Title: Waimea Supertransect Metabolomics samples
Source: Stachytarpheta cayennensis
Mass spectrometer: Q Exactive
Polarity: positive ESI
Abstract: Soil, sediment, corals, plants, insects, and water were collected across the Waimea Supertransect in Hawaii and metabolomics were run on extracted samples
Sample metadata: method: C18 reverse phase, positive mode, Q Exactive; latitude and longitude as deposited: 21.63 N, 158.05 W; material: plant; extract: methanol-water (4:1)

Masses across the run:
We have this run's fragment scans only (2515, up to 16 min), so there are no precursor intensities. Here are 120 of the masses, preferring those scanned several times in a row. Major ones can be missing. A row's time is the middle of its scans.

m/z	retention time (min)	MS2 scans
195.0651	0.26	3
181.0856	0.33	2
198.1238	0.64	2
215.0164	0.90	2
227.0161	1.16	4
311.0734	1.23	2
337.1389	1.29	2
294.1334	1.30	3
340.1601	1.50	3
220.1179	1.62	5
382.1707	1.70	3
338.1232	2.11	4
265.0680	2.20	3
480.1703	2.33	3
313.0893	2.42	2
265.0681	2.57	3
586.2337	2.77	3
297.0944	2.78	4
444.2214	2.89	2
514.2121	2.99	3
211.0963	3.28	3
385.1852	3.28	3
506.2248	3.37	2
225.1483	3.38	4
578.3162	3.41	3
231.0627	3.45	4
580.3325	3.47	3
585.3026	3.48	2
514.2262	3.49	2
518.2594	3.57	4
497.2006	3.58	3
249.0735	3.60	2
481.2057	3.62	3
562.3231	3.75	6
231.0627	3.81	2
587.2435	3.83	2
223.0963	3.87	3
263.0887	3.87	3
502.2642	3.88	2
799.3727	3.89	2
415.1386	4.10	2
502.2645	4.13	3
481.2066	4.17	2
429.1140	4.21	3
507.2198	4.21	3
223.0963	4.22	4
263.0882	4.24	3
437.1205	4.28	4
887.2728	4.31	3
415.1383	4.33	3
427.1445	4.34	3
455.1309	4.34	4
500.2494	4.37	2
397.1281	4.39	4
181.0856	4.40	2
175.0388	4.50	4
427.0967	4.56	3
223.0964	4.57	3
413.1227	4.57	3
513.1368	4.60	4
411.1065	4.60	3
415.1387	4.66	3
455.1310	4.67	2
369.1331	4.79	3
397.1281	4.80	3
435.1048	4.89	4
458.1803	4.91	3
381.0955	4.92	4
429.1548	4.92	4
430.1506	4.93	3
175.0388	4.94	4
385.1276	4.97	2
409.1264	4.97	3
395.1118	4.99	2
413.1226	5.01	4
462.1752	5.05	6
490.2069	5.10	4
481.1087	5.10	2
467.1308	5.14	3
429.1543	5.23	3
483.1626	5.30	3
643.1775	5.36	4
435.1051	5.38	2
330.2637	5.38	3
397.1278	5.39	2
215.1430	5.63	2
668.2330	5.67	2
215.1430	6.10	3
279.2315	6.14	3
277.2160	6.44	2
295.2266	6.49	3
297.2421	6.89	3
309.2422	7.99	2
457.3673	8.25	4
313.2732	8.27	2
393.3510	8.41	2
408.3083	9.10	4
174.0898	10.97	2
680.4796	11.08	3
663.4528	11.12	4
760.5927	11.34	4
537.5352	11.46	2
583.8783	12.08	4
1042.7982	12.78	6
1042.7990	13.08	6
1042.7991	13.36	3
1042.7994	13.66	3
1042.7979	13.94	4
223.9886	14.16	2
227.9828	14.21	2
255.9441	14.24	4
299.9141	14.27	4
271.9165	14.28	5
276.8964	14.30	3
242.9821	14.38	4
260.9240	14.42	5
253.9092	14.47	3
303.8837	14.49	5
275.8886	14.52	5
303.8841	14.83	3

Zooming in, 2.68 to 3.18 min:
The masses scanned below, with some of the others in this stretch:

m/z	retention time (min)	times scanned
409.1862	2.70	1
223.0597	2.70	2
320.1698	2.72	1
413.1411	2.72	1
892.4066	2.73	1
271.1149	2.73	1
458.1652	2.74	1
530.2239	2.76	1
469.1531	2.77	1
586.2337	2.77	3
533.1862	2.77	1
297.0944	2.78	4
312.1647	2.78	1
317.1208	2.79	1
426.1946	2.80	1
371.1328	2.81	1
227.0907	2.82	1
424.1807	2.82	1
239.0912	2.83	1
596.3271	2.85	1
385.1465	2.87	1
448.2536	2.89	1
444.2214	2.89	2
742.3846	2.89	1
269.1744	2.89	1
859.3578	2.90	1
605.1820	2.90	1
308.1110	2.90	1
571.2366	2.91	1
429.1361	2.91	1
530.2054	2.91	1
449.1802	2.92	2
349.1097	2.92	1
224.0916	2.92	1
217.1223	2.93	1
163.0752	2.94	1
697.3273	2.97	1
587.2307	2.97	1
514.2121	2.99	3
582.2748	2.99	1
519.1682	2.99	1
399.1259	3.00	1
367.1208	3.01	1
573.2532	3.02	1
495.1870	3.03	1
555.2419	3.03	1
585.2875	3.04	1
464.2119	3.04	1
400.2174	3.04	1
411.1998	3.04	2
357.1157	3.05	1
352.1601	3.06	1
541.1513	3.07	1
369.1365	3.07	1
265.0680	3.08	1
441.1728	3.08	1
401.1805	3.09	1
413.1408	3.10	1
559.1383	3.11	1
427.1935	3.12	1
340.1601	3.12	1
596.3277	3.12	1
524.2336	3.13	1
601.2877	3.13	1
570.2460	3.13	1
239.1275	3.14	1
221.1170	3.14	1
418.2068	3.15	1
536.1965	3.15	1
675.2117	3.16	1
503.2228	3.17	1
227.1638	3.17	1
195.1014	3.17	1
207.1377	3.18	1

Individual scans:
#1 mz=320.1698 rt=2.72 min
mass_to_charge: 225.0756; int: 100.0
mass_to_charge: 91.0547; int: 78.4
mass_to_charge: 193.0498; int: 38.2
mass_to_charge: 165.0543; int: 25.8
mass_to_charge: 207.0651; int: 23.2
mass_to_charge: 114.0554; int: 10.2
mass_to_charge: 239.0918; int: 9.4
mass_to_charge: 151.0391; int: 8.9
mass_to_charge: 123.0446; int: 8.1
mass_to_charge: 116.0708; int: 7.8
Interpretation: Ion C14H26NO7+, likely [M+NH4]+ of C14H22O7; structure open. A better scan would help confirm this. Estimated probability 0.71.
Annotated peaks:
- m/z 91.0547 C7H7+
- m/z 123.0446 C7H7O2+
- m/z 151.0391 C8H7O3+
- m/z 165.0543 C9H9O3+
- m/z 207.0651 C11H11O4+
- m/z 225.0756 C11H13O5+
- m/z 239.0918 C12H15O5+

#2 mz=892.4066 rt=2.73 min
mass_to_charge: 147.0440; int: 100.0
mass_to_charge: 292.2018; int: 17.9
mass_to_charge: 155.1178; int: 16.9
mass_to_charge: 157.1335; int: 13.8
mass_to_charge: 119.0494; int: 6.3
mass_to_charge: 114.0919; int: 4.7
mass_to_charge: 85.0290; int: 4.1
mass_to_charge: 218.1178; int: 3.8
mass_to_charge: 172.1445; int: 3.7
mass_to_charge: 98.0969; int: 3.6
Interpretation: Tentative composition C43H62N3O17+. Estimated probability 0.68.
Annotated peaks:
- m/z 85.0290 C4H5O2+
- m/z 114.0919 C6H12NO+
- m/z 119.0494 C8H7O+
- m/z 147.0440 C9H7O2+
- m/z 155.1178 C8H15N2O+
- m/z 157.1335 C8H17N2O+
- m/z 292.2018 C16H26N3O2+

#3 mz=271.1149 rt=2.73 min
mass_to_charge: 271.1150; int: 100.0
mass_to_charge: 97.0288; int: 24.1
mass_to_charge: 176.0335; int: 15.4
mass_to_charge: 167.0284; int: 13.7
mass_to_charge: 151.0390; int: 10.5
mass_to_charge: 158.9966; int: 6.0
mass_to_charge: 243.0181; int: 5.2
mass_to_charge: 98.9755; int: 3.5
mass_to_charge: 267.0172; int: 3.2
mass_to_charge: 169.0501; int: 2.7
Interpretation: Tentative composition C11H20NaO6+. Another ion of the same compound would help confirm this.

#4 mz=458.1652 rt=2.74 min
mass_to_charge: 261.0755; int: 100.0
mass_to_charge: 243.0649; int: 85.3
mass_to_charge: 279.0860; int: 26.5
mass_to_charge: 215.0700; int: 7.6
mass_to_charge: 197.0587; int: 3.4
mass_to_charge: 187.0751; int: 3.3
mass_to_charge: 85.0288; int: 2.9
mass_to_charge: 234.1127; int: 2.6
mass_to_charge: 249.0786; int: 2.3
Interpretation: Ion C20H28NO11+, likely [M+NH4]+ of C20H24O11; structure open. Estimated probability 0.99.
Annotated peaks:
- m/z 215.0700 C13H11O3+
- m/z 243.0649 C14H11O4+
- m/z 261.0755 C14H13O5+
- m/z 279.0860 C14H15O6+

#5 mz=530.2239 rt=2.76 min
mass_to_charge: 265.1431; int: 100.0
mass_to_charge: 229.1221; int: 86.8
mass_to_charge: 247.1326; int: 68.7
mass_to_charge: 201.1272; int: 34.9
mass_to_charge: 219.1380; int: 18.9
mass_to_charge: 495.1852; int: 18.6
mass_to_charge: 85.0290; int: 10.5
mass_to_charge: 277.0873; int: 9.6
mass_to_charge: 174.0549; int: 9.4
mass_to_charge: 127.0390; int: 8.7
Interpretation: Ion C24H36NO12+, likely [M+NH4]+ of C24H32O12; structure open. Estimated probability 0.99.
Annotated peaks:
- m/z 85.0290 C4H5O2+
- m/z 127.0390 C6H7O3+
- m/z 174.0549 C10H8NO2+
- m/z 201.1272 C14H17O+
- m/z 219.1380 C14H19O2+
- m/z 229.1221 C15H17O2+
- m/z 247.1326 C15H19O3+
- m/z 265.1431 C15H21O4+
- m/z 277.0873 C18H13O3+
- m/z 495.1852 C24H31O11+ (H2O + NH3 lost)

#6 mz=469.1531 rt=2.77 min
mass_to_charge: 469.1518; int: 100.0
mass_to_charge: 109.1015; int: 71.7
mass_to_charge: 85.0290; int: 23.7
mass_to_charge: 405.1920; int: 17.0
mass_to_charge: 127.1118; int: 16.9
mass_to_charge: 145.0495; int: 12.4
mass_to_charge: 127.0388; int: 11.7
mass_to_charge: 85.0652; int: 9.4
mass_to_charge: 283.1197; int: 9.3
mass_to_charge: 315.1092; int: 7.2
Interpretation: By mass alone: 127.1118 C8H15O+, 127.0388 C6H7O3+, 109.1015 C8H13+, 85.0652 C5H9O+, 85.0290 C4H5O2+. Formula candidates: C23H25N4O5S+, score 0.13.

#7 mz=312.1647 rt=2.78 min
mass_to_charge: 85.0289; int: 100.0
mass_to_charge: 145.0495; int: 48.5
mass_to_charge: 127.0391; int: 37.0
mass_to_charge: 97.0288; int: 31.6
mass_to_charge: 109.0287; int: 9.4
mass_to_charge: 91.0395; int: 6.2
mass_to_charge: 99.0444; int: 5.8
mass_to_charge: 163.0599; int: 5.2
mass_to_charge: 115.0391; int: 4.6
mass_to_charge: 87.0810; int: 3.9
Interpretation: Ion C12H26NO8+, likely [M+NH4]+ of C12H22O8; structure open. Estimated probability 1.00.
Annotated peaks:
- m/z 85.0289 C4H5O2+
- m/z 91.0395 C3H7O3+
- m/z 97.0288 C5H5O2+
- m/z 99.0444 C5H7O2+
- m/z 109.0287 C6H5O2+
- m/z 115.0391 C5H7O3+
- m/z 127.0391 C6H7O3+
- m/z 145.0495 C6H9O4+
- m/z 163.0599 C6H11O5+

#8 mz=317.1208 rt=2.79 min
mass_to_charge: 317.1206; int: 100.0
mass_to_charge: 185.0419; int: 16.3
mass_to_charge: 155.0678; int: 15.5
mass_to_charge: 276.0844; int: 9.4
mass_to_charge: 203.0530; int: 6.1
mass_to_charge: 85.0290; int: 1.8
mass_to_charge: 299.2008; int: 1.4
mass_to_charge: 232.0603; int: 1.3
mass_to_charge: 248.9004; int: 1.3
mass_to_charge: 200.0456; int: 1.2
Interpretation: Elutes with scan 7, and the two masses fit one molecule, C12H22O8, as [M+NH4]+ there and [M+Na]+ here. The ion is then C12H22NaO8+.
Annotated peaks:
- m/z 85.0290 C4H5O2+
- m/z 155.0678 C6H12NaO3+
- m/z 185.0419 C6H10NaO5+
- m/z 203.0530 C6H12NaO6+
- m/z 317.1206 C12H22NaO8+ (precursor)

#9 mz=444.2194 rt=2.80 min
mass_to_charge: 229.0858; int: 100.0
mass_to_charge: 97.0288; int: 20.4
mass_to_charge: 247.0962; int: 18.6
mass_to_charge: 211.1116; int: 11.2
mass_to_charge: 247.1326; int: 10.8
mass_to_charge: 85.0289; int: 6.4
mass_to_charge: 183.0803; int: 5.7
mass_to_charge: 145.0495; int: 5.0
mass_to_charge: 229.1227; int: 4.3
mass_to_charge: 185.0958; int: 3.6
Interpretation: Tentative composition C19H35NNaO9+. Another ion of the same compound would help confirm this. Estimated probability 0.60.
Annotated peaks:
- m/z 85.0289 C4H5O2+
- m/z 97.0288 C5H5O2+
- m/z 145.0495 C6H9O4+
- m/z 183.0803 C13H11O+
- m/z 211.1116 C15H15O+
- m/z 229.0858 C14H13O3+
- m/z 229.1227 C15H17O2+

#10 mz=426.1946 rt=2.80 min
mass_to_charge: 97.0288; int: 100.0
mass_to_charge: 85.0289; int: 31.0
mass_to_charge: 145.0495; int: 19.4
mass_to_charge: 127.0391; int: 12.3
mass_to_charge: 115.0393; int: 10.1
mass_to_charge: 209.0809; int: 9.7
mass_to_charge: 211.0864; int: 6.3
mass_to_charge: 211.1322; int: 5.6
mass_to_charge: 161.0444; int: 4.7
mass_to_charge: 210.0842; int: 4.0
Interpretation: Ion C17H32NO11+, likely [M+NH4]+ of C17H28O11; structure open. Estimated probability 0.96.
Annotated peaks:
- m/z 85.0289 C4H5O2+
- m/z 97.0288 C5H5O2+
- m/z 115.0393 C5H7O3+
- m/z 127.0391 C6H7O3+
- m/z 145.0495 C6H9O4+
- m/z 161.0444 C6H9O5+
- m/z 209.0809 C11H13O4+

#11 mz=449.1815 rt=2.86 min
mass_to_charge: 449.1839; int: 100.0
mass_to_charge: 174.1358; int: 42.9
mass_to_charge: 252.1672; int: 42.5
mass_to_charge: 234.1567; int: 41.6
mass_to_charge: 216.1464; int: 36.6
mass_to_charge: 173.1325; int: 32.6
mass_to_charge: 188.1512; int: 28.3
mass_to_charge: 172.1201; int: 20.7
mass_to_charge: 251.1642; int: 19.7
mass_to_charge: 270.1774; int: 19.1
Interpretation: By mass alone: 173.1325 C13H17+.

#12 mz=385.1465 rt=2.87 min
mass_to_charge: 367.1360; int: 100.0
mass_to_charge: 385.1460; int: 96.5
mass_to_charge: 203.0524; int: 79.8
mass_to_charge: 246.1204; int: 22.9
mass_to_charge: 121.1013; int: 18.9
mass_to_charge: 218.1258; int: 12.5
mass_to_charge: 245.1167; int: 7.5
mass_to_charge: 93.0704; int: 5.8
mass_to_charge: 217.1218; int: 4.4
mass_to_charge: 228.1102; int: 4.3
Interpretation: [M+Na]+ of C16H26O9; a weak lead is CC1=C(COC2OC(CO)C(O)C(O)C2O)C(C(CO)C(=O)O)CC1 or something close to it. Estimated probability 0.58.
Annotated peaks:
- m/z 93.0704 C7H9+
- m/z 121.1013 C9H13+
- m/z 203.0524 C6H12NaO6+
- m/z 217.1218 C14H17O2+
- m/z 245.1167 C15H17O3+
- m/z 367.1360 C16H24NaO8+ (H2O lost)
- m/z 385.1460 C16H26NaO9+ (precursor)
Structure candidates for C16H26O9 [M+Na]+, most likely first:
- CC1=C(COC2OC(CO)C(O)C(O)C2O)C(C(CO)C(=O)O)CC1, p=0.29
- other, p=0.71

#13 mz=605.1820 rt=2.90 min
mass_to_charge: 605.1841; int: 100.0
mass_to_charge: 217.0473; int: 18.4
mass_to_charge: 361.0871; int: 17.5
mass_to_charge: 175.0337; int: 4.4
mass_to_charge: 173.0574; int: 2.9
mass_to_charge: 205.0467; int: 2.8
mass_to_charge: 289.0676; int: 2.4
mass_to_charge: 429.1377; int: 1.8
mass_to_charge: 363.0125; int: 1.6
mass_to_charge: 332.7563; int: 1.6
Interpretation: Ion C27H34NaO14+, likely [M+Na]+ of C27H34O14; structure open. Estimated probability 0.71.
Annotated peaks:
- m/z 173.0574 C9H10NaO2+
- m/z 205.0467 C9H10NaO4+
- m/z 217.0473 C10H10NaO4+
- m/z 429.1377 C17H26NaO11+
- m/z 605.1841 C27H34NaO14+ (precursor)

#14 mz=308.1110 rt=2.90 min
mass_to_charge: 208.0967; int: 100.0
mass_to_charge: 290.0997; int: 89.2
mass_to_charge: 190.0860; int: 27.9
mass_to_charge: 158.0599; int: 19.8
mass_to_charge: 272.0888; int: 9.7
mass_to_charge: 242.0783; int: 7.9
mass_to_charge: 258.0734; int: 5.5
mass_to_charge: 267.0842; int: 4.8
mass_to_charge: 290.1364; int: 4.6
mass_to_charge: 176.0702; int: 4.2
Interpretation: Reads as calcium adduct ion (CaC7H23N3O6Na+). Estimated probability 0.51.

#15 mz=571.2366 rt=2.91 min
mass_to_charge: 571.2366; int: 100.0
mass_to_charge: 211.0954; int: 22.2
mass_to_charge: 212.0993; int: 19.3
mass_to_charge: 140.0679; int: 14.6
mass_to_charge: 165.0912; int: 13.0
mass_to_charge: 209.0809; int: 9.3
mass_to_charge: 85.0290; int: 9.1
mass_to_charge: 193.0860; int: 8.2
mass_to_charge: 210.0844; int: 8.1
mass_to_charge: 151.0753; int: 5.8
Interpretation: By mass alone: 85.0290 C4H5O2+.

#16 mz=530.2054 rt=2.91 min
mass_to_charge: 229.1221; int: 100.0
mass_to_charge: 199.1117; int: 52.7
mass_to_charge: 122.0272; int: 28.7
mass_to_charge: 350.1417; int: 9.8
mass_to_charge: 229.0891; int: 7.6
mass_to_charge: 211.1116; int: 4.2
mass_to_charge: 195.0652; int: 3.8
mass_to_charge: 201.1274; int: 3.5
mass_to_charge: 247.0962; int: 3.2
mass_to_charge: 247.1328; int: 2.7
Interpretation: Ion C24H36NO10S+, likely [M+H]+ of C24H35NO10S; structure open. Estimated probability 0.86. Likely class: Organooxygen compounds.
Annotated peaks:
- m/z 122.0272 C3H8NO2S+
- m/z 199.1117 C14H15O+
- m/z 211.1116 C15H15O+
- m/z 229.0891 C11H17O3S+
- m/z 229.1221 C15H17O2+
- m/z 350.1417 C18H24NO4S+

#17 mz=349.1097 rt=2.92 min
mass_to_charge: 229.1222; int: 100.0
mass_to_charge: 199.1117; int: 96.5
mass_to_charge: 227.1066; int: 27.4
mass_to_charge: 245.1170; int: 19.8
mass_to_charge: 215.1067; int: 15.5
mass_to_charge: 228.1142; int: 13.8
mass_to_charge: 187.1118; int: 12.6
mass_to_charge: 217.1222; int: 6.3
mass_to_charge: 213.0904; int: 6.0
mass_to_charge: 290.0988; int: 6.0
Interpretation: Formula candidates: C18H21O5S+, score 0.83. Assuming C18H21O5S+: assigned product ions: 245.1170 C15H17O3+, 229.1222 C15H17O2+, 227.1066 C15H15O2+, 217.1222 C14H17O2+, 215.1067 C14H15O2+, 213.0904 C14H13O2+, 199.1117 C14H15O+, 187.1118 C13H15O+.

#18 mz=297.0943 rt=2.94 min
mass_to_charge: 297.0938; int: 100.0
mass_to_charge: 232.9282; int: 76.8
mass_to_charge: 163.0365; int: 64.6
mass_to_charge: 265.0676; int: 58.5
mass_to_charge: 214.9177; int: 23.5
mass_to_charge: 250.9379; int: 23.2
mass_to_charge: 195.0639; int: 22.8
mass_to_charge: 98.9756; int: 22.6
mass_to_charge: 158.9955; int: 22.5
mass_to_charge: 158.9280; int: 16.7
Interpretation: Tentative composition C12H18NaO7+.

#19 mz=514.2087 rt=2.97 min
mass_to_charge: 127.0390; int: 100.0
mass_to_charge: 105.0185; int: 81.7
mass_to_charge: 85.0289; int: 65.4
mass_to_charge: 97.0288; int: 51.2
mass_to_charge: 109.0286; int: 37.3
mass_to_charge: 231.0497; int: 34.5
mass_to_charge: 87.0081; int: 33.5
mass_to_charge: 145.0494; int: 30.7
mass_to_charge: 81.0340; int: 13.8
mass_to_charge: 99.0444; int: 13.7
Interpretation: Tentative composition C24H36NO9S+. A better scan would help confirm this. Estimated probability 0.81.
Annotated peaks:
- m/z 81.0340 C5H5O+
- m/z 85.0289 C4H5O2+
- m/z 87.0081 C3H3O3+
- m/z 97.0288 C5H5O2+
- m/z 99.0444 C5H7O2+
- m/z 105.0185 C3H5O4+
- m/z 109.0286 C6H5O2+
- m/z 127.0390 C6H7O3+
- m/z 145.0494 C6H9O4+
- m/z 231.0497 C9H11O7+

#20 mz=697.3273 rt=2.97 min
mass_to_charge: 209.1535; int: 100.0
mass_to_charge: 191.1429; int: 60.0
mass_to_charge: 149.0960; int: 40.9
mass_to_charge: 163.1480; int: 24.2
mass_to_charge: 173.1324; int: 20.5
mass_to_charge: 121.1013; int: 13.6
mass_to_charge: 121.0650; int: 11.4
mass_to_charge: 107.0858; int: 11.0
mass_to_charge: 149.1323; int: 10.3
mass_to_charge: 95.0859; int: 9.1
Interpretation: Tentative composition C31H53O17+. Estimated probability 0.78.
Annotated peaks:
- m/z 95.0859 C7H11+
- m/z 107.0858 C8H11+
- m/z 121.0650 C8H9O+
- m/z 121.1013 C9H13+
- m/z 149.0960 C10H13O+
- m/z 149.1323 C11H17+
- m/z 163.1480 C12H19+
- m/z 173.1324 C13H17+
- m/z 191.1429 C13H19O+
- m/z 209.1535 C13H21O2+

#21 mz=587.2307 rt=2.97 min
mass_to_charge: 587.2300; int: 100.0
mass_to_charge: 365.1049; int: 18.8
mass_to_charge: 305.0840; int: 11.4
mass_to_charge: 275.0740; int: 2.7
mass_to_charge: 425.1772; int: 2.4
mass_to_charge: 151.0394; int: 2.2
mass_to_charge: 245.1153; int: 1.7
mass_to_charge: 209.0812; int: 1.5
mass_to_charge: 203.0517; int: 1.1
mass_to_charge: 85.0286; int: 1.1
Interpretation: Ion C25H40NaO14+, likely [M+Na]+ of C25H40O14; structure open. Estimated probability 0.98.
Annotated peaks:
- m/z 85.0286 C4H5O2+
- m/z 151.0394 C8H7O3+
- m/z 209.0812 C11H13O4+
- m/z 245.1153 C13H18NaO3+
- m/z 275.0740 C9H16NaO8+
- m/z 305.0840 C10H18NaO9+
- m/z 365.1049 C12H22NaO11+
- m/z 587.2300 C25H40NaO14+ (precursor)

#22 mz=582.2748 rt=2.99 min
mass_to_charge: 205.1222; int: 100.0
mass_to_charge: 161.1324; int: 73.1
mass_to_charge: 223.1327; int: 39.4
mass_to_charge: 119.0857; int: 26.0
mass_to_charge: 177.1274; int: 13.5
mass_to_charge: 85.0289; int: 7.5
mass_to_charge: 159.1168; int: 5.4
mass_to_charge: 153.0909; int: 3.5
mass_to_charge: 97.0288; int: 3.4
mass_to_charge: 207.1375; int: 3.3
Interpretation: Elutes with scan 21, and the two masses fit one molecule, C25H40O14, as [M+Na]+ there and [M+NH4]+ here. The ion is then C25H44NO14+.
Annotated peaks:
- m/z 85.0289 C4H5O2+
- m/z 119.0857 C9H11+
- m/z 159.1168 C12H15+
- m/z 161.1324 C12H17+
- m/z 177.1274 C12H17O+
- m/z 205.1222 C13H17O2+
- m/z 223.1327 C13H19O3+

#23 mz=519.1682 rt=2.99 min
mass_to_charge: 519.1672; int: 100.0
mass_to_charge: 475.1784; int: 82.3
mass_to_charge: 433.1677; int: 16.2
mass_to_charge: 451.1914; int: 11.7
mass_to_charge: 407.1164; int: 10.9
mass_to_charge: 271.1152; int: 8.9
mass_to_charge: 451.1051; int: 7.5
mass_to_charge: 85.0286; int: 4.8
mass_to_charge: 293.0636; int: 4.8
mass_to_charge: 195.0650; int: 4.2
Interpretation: Ion C20H32NaO14+, likely [M+Na]+ of C20H32O14; structure open. Estimated probability 0.93.
Annotated peaks:
- m/z 85.0286 C4H5O2+
- m/z 195.0650 C10H11O4+
- m/z 271.1152 C11H20NaO6+
- m/z 293.0636 C12H14NaO7+
- m/z 407.1164 C14H24NaO12+
- m/z 433.1677 C17H30NaO11+ (C3H2O3 lost)
- m/z 451.1051 C15H24NaO14+ (C5H8 lost)
- m/z 475.1784 C19H32NaO12+ (CO2 lost)
- m/z 519.1672 C20H32NaO14+ (precursor)

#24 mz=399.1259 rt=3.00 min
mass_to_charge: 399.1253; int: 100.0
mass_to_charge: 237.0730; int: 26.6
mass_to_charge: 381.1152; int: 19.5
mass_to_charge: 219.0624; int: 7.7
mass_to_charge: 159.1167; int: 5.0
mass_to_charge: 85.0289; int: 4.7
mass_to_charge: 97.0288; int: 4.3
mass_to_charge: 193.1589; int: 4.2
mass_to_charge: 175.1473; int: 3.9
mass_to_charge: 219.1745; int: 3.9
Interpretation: Ion C16H24NaO10+, likely [M+Na]+ of C16H24O10; structure open. Estimated probability 0.97.
Annotated peaks:
- m/z 85.0289 C4H5O2+
- m/z 97.0288 C5H5O2+
- m/z 159.1167 C12H15+
- m/z 193.1589 C13H21O+
- m/z 219.0624 C10H12NaO4+
- m/z 237.0730 C10H14NaO5+
- m/z 381.1152 C16H22NaO9+ (H2O lost)
- m/z 399.1253 C16H24NaO10+ (precursor)

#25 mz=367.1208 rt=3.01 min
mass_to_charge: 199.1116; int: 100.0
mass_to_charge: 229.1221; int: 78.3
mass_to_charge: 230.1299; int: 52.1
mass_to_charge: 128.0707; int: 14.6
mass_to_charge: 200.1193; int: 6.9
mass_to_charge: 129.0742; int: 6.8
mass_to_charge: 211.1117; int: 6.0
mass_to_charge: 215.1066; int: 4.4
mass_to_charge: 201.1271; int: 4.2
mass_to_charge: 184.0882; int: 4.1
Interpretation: By mass alone: 128.0707 C6H10NO2+. Formula candidates: C20H20N2O3P+, score 0.10.

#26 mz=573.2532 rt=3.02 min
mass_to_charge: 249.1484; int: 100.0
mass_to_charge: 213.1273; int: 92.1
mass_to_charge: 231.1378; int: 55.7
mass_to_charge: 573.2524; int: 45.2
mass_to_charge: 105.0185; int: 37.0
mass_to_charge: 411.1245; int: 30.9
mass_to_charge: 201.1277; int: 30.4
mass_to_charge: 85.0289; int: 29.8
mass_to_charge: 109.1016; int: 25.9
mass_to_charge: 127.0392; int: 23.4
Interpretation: Ion C27H41O13+, likely [M+H]+ of C27H40O13; structure open. Estimated probability 0.83.
Annotated peaks:
- m/z 85.0289 C4H5O2+
- m/z 105.0185 C3H5O4+
- m/z 109.1016 C8H13+
- m/z 127.0392 C6H7O3+
- m/z 201.1277 C14H17O+
- m/z 213.1273 C15H17O+
- m/z 231.1378 C15H19O2+
- m/z 249.1484 C15H21O3+
- m/z 573.2524 C27H41O13+ (precursor)

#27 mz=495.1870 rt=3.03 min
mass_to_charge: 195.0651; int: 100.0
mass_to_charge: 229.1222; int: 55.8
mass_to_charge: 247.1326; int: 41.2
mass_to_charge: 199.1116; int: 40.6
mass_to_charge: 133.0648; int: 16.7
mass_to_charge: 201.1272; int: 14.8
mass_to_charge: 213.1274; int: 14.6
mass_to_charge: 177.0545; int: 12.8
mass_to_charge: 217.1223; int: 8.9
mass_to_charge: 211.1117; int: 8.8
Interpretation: Formula candidates: C24H31O11+, score 0.32; C25H27N4O7+, score 0.10.

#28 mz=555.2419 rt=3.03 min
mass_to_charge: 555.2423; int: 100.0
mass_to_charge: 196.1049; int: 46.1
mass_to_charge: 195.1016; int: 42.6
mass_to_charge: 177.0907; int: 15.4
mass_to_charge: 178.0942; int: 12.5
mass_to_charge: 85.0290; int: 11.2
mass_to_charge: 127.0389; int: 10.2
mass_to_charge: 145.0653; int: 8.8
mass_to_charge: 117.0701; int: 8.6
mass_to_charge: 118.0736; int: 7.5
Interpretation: Tentative composition C27H39O12+. Another ion of the same compound would help confirm this. Estimated probability 0.57.
Annotated peaks:
- m/z 85.0290 C4H5O2+
- m/z 117.0701 C9H9+
- m/z 127.0389 C6H7O3+
- m/z 145.0653 C10H9O+
- m/z 177.0907 C11H13O2+
- m/z 195.1016 C11H15O3+
- m/z 555.2423 C27H39O12+ (precursor)

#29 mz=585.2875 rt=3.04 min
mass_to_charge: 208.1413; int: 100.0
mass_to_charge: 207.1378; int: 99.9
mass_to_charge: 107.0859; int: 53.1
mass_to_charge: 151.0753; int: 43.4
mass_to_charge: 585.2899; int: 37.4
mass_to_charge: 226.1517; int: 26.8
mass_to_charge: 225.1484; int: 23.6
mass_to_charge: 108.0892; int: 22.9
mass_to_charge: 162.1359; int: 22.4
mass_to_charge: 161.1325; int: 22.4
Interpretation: Ion C27H46NaO12+, likely [M+Na]+ of C27H46O12; structure open. Another ion of the same compound would help confirm this. Estimated probability 0.92.
Annotated peaks:
- m/z 107.0859 C8H11+
- m/z 151.0753 C9H11O2+
- m/z 161.1325 C12H17+
- m/z 207.1378 C13H19O2+
- m/z 225.1484 C13H21O3+
- m/z 585.2899 C27H46NaO12+ (precursor)

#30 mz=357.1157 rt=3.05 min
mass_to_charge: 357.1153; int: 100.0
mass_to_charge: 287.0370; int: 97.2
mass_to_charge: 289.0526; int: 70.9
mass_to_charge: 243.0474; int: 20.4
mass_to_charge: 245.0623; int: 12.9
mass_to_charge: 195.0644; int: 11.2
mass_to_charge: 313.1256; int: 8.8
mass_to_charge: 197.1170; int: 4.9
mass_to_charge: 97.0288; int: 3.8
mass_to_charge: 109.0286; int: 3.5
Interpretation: Ion C14H22NaO9+, likely [M+Na]+ of C14H22O9; structure open. Estimated probability 0.84.
Annotated peaks:
- m/z 197.1170 C11H17O3+
- m/z 243.0474 C8H12NaO7+
- m/z 287.0370 C9H12NaO9+ (C5H10 lost)
- m/z 289.0526 C9H14NaO9+ (C5H8 lost)
- m/z 313.1256 C13H22NaO7+ (CO2 lost)
- m/z 357.1153 C14H22NaO9+ (precursor)
Structure candidates for C14H22O9 [M+Na]+, most likely first:
- C=CC(C)(C)OC1OC(COC(=O)CC(=O)O)C(O)C(O)C1O (in silico), p=0.09
- CC(C)=CCOC1OC(COC(=O)CC(=O)O)C(O)C(O)C1O (in silico), p=0.03
- other, p=0.88

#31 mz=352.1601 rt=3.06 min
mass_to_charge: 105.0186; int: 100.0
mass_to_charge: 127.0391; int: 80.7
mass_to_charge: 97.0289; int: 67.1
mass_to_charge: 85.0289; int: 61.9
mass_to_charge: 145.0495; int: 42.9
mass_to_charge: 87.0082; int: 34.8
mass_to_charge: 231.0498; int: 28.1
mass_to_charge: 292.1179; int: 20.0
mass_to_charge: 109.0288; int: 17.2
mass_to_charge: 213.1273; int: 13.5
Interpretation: Appears at about the same time as scan 30, and together they fit one molecule, C14H22O9, as [M+Na]+ there and [M+NH4]+ here. So this ion is probably C14H26NO9+.
Annotated peaks:
- m/z 85.0289 C4H5O2+
- m/z 87.0082 C3H3O3+
- m/z 97.0289 C5H5O2+
- m/z 105.0186 C3H5O4+
- m/z 109.0288 C6H5O2+
- m/z 127.0391 C6H7O3+
- m/z 145.0495 C6H9O4+
Structure candidates for C14H22O9 [M+NH4]+, most likely first:
- CC(C)=CCOC1OC(COC(=O)CC(=O)O)C(O)C(O)C1O (in silico), p=0.10
- C=CC(C)(C)OC1OC(COC(=O)CC(=O)O)C(O)C(O)C1O (in silico), p=0.04
- other, p=0.86

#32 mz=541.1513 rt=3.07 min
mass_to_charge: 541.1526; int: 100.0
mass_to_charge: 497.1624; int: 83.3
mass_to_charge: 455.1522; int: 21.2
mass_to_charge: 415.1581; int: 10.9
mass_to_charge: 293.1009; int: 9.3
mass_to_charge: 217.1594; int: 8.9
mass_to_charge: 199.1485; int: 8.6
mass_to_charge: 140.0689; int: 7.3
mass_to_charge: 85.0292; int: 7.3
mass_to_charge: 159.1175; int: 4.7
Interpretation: Appears at about the same time as scan 23, and the two masses fit one molecule, C20H32O14, as [M+Na]+ there and [M+2Na-H]+ here. Without that clue: Ion C22H30NaO14+, likely [M+Na]+ of C22H30O14; structure open. A better scan would help confirm this. Estimated probability 0.73.
Annotated peaks:
- m/z 85.0292 C4H5O2+
- m/z 159.1175 C12H15+
- m/z 199.1485 C15H19+
- m/z 217.1594 C15H21O+
- m/z 293.1009 C13H18NaO6+
- m/z 455.1522 C19H28NaO11+ (C3H2O3 lost)
- m/z 497.1624 C21H30NaO12+ (CO2 lost)
- m/z 541.1526 C22H30NaO14+ (precursor)
Structure candidates for C22H30O14 [M+Na]+, most likely first:
- O=C(O)CC(=O)OCC1OC(OCC2OC(OCc3ccccc3)C(O)C(O)C2O)C(O)C(O)C1O (in silico), p=0.07
- O=C(O)CC(=O)OCC1OC(OC2C(OCc3ccccc3)OC(CO)C(O)C2O)C(O)C(O)C1O (in silico), p=0.04
- other, p=0.89

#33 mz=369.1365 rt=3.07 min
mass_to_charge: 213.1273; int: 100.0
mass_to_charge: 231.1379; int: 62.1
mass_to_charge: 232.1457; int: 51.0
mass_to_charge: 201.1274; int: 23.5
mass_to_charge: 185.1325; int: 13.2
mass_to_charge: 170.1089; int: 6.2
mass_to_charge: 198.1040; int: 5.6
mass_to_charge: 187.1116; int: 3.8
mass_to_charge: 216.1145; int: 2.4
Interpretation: Formula candidates: C18H25O6S+, score 0.76; C20H22N2O3P+, score 0.14; C21H22ClN2O2+, score 0.09. If right, neutral C18H24O6S, [M+H]+. Assuming C18H25O6S+: fragments: 231.1379 C15H19O2+, 213.1273 C15H17O+, 201.1274 C14H17O+, 185.1325 C14H17+.

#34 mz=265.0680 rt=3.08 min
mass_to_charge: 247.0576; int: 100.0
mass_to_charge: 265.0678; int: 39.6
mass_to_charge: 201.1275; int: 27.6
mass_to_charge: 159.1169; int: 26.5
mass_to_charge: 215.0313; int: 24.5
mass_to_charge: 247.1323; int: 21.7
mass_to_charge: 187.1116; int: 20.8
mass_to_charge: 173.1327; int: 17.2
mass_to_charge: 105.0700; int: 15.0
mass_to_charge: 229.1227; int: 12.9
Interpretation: Ion C11H14NaO6+, likely [M+Na]+ of C11H14O6; structure open. A better scan would help confirm this. Estimated probability 0.91.
Annotated peaks:
- m/z 105.0700 C8H9+
- m/z 247.0576 C11H12NaO5+ (H2O lost)
- m/z 265.0678 C11H14NaO6+ (precursor)
Structure candidates for C11H14O6 [M+Na]+, most likely first:
- COC(=O)C1=COC(O)C2C(C)=CC(O)C12O, p=0.08
- COC(=O)C1=COC(O)C2C(CO)=CCC12O (in silico), p=0.04
- other, p=0.88

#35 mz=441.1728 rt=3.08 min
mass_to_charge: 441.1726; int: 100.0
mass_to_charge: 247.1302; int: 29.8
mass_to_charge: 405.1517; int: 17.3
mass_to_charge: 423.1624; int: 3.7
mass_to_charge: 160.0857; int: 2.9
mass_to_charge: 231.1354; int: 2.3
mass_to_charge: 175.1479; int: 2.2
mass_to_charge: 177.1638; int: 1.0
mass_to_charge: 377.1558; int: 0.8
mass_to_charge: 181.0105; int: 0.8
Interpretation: Tentative composition C19H30NaO10+. Estimated probability 0.66.
Annotated peaks:
- m/z 175.1479 C13H19+
- m/z 231.1354 C13H20NaO2+
- m/z 247.1302 C13H20NaO3+
- m/z 423.1624 C19H28NaO9+ (H2O lost)
- m/z 441.1726 C19H30NaO10+ (precursor)
Structure candidates for C19H30O10 [M+Na]+, most likely first:
- O=C(O)CCCCCCCCC1OC(O)CC1C1(O)C(=O)OC2C(O)COC21O, p=0.24
- other, p=0.76

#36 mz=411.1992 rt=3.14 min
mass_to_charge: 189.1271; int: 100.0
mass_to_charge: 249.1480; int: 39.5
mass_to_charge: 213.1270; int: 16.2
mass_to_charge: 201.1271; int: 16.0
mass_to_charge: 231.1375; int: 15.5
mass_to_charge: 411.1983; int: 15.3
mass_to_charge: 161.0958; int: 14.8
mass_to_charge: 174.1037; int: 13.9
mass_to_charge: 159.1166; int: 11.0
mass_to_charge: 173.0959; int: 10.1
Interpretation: Ion C21H31O8+, likely [M+H]+ of C21H30O8; structure open. Estimated probability 0.77.
Annotated peaks:
- m/z 159.1166 C12H15+
- m/z 161.0958 C11H13O+
- m/z 173.0959 C12H13O+
- m/z 174.1037 C12H14O+•
- m/z 189.1271 C13H17O+
- m/z 201.1271 C14H17O+
- m/z 213.1270 C15H17O+
- m/z 231.1375 C15H19O2+
- m/z 249.1480 C15H21O3+
- m/z 411.1983 C21H31O8+ (precursor)

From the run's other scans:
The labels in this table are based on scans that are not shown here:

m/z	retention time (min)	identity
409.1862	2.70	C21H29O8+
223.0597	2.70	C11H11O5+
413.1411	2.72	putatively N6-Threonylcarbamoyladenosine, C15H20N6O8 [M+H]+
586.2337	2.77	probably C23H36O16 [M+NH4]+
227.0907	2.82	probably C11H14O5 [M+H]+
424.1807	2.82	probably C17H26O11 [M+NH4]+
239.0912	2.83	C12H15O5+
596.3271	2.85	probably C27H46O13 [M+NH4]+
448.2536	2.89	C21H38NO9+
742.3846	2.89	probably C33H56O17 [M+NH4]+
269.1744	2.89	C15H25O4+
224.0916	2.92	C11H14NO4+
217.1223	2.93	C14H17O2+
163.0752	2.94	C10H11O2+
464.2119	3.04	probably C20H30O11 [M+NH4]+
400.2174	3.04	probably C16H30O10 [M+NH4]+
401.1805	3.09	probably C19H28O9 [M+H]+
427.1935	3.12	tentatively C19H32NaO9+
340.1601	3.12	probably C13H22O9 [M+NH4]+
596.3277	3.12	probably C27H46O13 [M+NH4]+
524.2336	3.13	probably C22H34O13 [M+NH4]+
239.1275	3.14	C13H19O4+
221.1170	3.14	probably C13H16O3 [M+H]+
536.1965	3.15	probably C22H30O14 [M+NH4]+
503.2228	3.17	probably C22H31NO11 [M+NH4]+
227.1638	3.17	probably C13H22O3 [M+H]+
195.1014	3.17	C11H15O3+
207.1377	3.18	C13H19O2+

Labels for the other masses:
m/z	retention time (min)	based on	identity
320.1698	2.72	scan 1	probably C14H22O7 [M+NH4]+
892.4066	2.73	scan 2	tentatively C43H62N3O17+
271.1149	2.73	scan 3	tentatively C11H20NaO6+
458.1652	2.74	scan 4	probably C20H24O11 [M+NH4]+
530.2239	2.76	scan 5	probably C24H32O12 [M+NH4]+
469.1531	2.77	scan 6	unknown
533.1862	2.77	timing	probably [M+H-2H2O]+ of the molecule that gives 586.2337 (C23H36O16)
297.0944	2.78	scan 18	tentatively C12H18NaO7+
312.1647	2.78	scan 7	probably C12H22O8 [M+NH4]+
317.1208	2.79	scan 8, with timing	probably [M+Na]+ of the molecule that gives 312.1647 (C12H22O8)
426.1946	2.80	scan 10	probably C17H28O11 [M+NH4]+
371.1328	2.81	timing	probably [M+H-2H2O]+ of the molecule that gives 424.1807 (C17H26O11)
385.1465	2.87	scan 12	tentatively CC1=C(COC2OC(CO)C(O)C(O)C2O)C(C(CO)C(=O)O)CC1 or an isomer, C16H26O9 [M+Na]+
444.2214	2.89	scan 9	tentatively C19H35NNaO9+
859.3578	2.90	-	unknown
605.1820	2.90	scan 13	probably C27H34O14 [M+Na]+
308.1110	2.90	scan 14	probably a calcium adduct ion
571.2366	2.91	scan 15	unknown
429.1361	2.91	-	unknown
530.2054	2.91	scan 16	probably C24H35NO10S [M+H]+
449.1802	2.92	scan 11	unknown
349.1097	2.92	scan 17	unknown
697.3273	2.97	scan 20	tentatively C31H53O17+
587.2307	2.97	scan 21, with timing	probably [M+Na]+ of the molecule that gives 582.2748 (C25H40O14)
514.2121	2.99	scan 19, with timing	tentatively C24H36NO9S+, though it may just be [M+NH4]+ of the molecule that gives 519.1682 (C20H32O14)
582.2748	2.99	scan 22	probably C25H40O14 [M+NH4]+
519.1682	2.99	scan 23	probably C20H32O14 [M+Na]+
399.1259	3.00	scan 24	probably C16H24O10 [M+Na]+
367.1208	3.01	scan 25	unknown
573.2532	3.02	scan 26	probably C27H40O13 [M+H]+
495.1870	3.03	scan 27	unknown
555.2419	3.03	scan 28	tentatively C27H39O12+
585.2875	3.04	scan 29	probably C27H46O12 [M+Na]+
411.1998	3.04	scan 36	probably C21H30O8 [M+H]+
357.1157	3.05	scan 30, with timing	probably [M+Na]+ of the molecule that gives 352.1601 (C14H22O9)
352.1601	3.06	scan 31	probably C14H22O9 [M+NH4]+
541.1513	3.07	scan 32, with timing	probably C22H30O14 [M+Na]+, though it may just be [M+2Na-H]+ of the molecule that gives 519.1682 (C20H32O14)
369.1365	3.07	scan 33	unknown
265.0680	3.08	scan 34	probably C11H14O6 [M+Na]+
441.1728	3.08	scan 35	tentatively C19H30NaO10+
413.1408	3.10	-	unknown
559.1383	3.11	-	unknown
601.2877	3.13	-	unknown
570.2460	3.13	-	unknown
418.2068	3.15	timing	probably [M+NH4]+ of the molecule that gives 401.1805 (C19H28O9)
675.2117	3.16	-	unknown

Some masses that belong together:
- At 2.77 min, 2 masses probably come from one molecule, C23H36O16: 586.2337 [M+NH4]+ and 533.1862 [M+H-2H2O]+.
- At 2.78 min, 2 masses probably come from one molecule, C12H22O8: 312.1647 [M+NH4]+ and 317.1208 [M+Na]+.
- At 2.82 min, 2 masses probably come from one molecule, C17H26O11: 424.1807 [M+NH4]+ and 371.1328 [M+H-2H2O]+.
- At 2.99 min, 2 masses probably come from one molecule, C25H40O14: 582.2748 [M+NH4]+ and 587.2307 [M+Na]+.
- At 3.06 min, 2 masses probably come from one molecule, C14H22O9: 352.1601 [M+NH4]+ and 357.1157 [M+Na]+.
- At 3.09 min, 2 masses probably come from one molecule, C19H28O9: 401.1805 [M+H]+ and 418.2068 [M+NH4]+.